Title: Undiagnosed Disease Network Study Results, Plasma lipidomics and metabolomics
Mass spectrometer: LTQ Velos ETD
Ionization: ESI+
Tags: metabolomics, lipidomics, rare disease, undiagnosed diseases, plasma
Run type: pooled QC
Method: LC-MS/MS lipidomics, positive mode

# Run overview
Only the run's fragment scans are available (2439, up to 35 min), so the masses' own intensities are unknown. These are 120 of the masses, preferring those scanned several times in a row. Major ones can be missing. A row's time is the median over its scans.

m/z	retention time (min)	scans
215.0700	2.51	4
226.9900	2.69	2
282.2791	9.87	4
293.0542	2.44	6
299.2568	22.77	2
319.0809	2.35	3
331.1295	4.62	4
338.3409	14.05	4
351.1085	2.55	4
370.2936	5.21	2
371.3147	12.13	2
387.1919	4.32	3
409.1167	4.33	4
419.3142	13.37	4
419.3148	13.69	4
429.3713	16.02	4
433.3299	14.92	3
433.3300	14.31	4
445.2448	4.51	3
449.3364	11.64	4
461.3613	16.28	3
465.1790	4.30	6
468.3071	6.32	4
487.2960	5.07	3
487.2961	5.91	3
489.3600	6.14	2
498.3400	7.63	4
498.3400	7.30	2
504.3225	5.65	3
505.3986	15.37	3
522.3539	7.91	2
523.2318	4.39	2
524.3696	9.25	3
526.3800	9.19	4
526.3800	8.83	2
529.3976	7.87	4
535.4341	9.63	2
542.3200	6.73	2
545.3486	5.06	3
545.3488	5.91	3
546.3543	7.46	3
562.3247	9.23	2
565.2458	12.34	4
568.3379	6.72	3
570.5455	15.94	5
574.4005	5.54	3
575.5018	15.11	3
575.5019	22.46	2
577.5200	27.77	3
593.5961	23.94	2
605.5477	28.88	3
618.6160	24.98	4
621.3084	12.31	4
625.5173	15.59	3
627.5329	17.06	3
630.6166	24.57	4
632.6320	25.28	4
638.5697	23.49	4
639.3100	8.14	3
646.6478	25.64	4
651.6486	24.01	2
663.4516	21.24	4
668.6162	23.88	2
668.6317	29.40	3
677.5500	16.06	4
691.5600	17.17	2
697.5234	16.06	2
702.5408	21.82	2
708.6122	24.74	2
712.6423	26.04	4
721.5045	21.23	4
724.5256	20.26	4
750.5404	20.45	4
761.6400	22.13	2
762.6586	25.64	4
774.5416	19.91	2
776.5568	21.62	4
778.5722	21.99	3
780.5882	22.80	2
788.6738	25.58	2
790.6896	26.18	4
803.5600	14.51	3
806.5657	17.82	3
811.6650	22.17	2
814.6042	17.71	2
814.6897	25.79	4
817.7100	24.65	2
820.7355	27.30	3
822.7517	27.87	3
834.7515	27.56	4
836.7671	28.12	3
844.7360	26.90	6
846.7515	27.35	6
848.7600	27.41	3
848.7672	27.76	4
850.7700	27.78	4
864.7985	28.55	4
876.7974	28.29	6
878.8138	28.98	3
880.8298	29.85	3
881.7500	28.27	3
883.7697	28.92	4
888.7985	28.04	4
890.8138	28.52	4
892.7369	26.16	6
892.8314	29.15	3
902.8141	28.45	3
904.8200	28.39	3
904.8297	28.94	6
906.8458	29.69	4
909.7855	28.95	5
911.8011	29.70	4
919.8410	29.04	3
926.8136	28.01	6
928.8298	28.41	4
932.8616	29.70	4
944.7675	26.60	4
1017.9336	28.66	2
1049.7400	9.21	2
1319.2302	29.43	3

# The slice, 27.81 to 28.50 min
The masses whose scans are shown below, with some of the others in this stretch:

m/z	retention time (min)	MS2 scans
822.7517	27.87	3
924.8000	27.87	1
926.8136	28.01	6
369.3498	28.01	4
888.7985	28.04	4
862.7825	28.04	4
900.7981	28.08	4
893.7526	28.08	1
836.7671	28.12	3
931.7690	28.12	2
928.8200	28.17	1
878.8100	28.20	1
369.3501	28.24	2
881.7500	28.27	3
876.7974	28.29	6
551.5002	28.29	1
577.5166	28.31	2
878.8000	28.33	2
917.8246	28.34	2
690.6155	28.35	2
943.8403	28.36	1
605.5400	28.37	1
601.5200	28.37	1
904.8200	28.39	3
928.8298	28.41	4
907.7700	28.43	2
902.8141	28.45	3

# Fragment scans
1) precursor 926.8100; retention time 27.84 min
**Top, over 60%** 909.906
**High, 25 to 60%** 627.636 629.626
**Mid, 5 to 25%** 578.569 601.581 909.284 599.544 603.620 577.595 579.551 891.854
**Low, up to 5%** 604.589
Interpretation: Ion formula probably C59H108NO6+. This scan alone may not settle the call.

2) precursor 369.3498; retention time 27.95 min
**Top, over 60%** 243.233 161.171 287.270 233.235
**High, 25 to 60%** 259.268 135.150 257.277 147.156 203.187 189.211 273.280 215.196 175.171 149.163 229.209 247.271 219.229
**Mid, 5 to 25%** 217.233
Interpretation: The ion is C27H45+. This scan alone may not settle the call. Much of the strong signal is not assigned to this ion.

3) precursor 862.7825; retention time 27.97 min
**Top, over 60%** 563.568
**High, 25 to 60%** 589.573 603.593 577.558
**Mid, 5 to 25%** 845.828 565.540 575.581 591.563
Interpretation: Ion formula probably C54H104NO6+. This scan alone may not settle the call.

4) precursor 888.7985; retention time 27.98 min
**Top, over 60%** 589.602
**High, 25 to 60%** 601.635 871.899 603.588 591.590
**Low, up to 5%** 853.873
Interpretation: Ion formula probably C56H106NO6+.

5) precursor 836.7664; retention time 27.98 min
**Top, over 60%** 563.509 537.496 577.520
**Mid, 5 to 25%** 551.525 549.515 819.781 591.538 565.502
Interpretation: Ion formula probably C52H102NO6+. This scan alone may not settle the call.

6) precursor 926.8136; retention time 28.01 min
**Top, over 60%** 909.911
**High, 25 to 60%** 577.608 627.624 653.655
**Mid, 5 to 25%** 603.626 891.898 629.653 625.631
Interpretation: Ion formula probably C59H108NO6+. Much of the strong signal is not assigned to this ion.

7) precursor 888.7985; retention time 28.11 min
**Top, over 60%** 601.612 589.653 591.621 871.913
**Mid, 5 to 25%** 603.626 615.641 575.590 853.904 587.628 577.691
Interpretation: Ion formula probably C56H106NO6+. This scan alone may not settle the call.

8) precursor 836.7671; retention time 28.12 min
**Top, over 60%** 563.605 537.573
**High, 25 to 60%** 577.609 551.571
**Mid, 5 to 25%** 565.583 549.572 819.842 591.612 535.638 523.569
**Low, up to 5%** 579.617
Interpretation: Ion formula probably C52H102NO6+. This scan alone may not settle the call.

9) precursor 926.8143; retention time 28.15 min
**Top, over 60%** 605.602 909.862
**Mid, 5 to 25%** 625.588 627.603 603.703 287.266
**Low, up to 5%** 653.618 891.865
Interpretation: C59H108NO6+; most likely C59H104O6 as [M+NH4]+. No structure assigned. (p = 0.80).
Fragment ions: 627.603 C43H79O2+ | 625.588 C43H77O2+ | 605.602 C44H77+

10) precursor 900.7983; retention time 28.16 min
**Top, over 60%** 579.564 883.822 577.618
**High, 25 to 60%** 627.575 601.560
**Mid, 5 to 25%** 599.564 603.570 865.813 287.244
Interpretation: Ion formula probably C57H106NO6+.

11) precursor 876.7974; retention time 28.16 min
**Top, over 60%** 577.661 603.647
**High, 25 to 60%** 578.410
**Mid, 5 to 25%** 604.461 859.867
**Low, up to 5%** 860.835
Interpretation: Ion formula probably C55H106NO6+. This scan alone may not settle the call.

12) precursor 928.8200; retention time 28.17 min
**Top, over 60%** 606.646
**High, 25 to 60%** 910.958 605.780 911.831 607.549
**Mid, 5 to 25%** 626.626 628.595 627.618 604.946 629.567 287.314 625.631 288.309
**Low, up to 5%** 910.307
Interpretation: Ion formula probably C59H108NO6+. What was isolated is the M+2 isotope of that ion.

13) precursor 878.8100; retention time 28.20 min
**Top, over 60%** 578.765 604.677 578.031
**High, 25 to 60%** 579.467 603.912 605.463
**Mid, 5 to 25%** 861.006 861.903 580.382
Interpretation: Ion formula probably C55H108NO6+. This scan alone may not settle the call. Much of the strong signal is not assigned to this ion.

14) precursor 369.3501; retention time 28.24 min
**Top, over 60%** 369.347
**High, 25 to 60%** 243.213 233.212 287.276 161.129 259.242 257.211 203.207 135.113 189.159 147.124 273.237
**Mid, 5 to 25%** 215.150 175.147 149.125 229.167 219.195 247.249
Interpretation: Small ions: 147.124 C5H15N4O+, 135.113 C5H15N2O2+.

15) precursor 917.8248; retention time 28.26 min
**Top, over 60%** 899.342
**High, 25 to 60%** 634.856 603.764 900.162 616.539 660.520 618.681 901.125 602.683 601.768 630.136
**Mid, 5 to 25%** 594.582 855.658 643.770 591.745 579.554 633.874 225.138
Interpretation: Ion formula probably C57H109N2O6+. This scan alone may not settle the call.

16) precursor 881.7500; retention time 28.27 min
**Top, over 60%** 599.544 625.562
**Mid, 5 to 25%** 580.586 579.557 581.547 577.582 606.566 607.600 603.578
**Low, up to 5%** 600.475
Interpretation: The ion is C55H102NaO6+. This scan alone may not settle the call.

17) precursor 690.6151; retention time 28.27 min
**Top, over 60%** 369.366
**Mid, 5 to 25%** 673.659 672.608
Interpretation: Ion formula probably C47H80NO2+. Much of the strong signal is not assigned to this ion.

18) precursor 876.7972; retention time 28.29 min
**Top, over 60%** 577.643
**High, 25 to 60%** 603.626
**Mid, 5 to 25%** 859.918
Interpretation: Ion formula probably C55H106NO6+. Much of the strong signal is not assigned to this ion.

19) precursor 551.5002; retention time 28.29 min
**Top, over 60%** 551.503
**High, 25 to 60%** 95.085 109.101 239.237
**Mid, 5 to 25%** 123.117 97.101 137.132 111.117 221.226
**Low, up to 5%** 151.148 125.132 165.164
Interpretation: The ion is C35H67O4+. (p = 1.00).
Fragment ions: 551.503 C35H67O4+ precursor | 239.237 C16H31O+ | 221.226 C16H29+ | 165.164 C12H21+ | 151.148 C11H19+ | 137.132 C10H17+ | 125.132 C9H17+ | 123.117 C9H15+ | 111.117 C8H15+ | 109.101 C8H13+ | 97.101 C7H13+ | 95.085 C7H11+

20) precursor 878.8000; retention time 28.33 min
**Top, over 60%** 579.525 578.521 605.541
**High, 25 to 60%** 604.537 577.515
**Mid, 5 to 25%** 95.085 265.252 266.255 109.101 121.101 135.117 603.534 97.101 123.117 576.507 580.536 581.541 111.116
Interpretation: Small ions: 135.117 C10H15+, 123.117 C9H15+, 121.101 C9H13+, 111.116 C8H15+, 109.101 C8H13+, 97.101 C7H13+, 95.085 C7H11+.

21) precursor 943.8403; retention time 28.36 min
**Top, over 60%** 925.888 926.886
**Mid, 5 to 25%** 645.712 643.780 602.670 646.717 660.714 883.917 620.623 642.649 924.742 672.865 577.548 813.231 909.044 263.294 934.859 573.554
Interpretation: Ion formula probably C59H111N2O6+. This ion alone may not settle the call.

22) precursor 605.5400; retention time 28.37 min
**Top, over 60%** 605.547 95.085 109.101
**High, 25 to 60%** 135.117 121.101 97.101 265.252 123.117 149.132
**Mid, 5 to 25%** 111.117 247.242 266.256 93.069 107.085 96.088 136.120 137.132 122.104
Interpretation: Small ions: 149.132 C11H17+, 137.132 C10H17+, 135.117 C10H15+, 123.117 C9H15+, 121.101 C9H13+, 111.117 C8H15+, 109.101 C8H13+, 107.085 C8H11+, 97.101 C7H13+, 95.085 C7H11+, 93.069 C7H9+. Formula candidates: C39H74O2P+, score 0.22; C41H69N2O+, score 0.10.

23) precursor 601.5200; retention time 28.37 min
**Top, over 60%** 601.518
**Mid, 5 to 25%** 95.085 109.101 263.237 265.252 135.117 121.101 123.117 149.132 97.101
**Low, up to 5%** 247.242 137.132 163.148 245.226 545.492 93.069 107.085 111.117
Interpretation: C39H69O4+; most likely C39H70O5 as [M+H-H2O]+. No structure assigned. (p = 0.85).
Fragment ions: 601.518 C39H69O4+ precursor | 545.492 C36H65O3+ | 265.252 C18H33O+ | 263.237 C18H31O+ | 247.242 C18H31+ | 245.226 C18H29+ | 163.148 C12H19+ | 149.132 C11H17+ | 137.132 C10H17+ | 135.117 C10H15+ | 123.117 C9H15+ | 121.101 C9H13+ | 111.117 C8H15+ | 109.101 C8H13+ | 107.085 C8H11+ | 97.101 C7H13+ | 95.085 C7H11+ | 93.069 C7H9+

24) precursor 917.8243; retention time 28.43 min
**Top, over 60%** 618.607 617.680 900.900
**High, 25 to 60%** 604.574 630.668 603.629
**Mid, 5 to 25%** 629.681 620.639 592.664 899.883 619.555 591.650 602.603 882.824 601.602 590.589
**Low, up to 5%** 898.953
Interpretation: Ion formula probably C57H109N2O6+. This ion alone may not settle the call. (p = 0.82).
Fragment ions: 601.602 C40H77N2O+

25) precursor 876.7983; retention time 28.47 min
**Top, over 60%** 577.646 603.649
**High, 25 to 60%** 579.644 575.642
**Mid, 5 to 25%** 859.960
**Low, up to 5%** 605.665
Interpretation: Ion formula probably C55H106NO6+.

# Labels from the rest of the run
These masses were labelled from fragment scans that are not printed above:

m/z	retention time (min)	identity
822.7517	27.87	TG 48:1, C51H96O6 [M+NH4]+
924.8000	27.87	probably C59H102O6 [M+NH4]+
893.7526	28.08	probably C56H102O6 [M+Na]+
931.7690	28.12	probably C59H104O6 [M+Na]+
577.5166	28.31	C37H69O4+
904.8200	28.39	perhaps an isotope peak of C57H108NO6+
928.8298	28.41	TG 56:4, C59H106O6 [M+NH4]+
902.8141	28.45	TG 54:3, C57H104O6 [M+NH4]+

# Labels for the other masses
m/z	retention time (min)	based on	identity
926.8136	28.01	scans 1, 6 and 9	probably C59H104O6 [M+NH4]+
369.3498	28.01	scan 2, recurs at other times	probably C27H45+ (the spectrum may be mixed) (perhaps background, or a peak's tail)
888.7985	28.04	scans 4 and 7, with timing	probably [M+NH4]+ of the molecule that gives 893.7526 (C56H102O6)
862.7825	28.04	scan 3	tentatively C54H104NO6+
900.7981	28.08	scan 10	tentatively C57H106NO6+
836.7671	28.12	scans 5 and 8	tentatively C52H102NO6+
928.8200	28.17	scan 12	perhaps an isotope peak of C59H108NO6+
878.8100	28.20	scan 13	tentatively C55H108NO6+ (the spectrum may be mixed)
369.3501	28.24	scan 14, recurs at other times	unknown (perhaps background, or a peak's tail)
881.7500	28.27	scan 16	probably C55H102NaO6+
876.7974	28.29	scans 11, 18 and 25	tentatively C55H106NO6+
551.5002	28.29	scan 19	C35H67O4+
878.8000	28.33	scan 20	unknown
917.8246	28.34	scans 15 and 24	tentatively C57H109N2O6+
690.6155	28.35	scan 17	tentatively C47H80NO2+ (the spectrum may be mixed)
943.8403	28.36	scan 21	tentatively C59H111N2O6+
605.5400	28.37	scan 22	unknown
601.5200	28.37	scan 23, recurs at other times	probably C39H70O5 [M+H-H2O]+ (perhaps background, or a peak's tail)
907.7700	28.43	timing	probably [M+Na]+ of the molecule that gives 902.8141 (TG 54:3)

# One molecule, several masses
- At 28.08 min, 2 masses probably come from one molecule, C56H102O6: 893.7526 [M+Na]+ and 888.7985 [M+NH4]+.
- At 28.45 min, 2 masses probably come from one molecule, TG 54:3 (C57H104O6): 902.8141 [M+NH4]+ and 907.7700 [M+Na]+.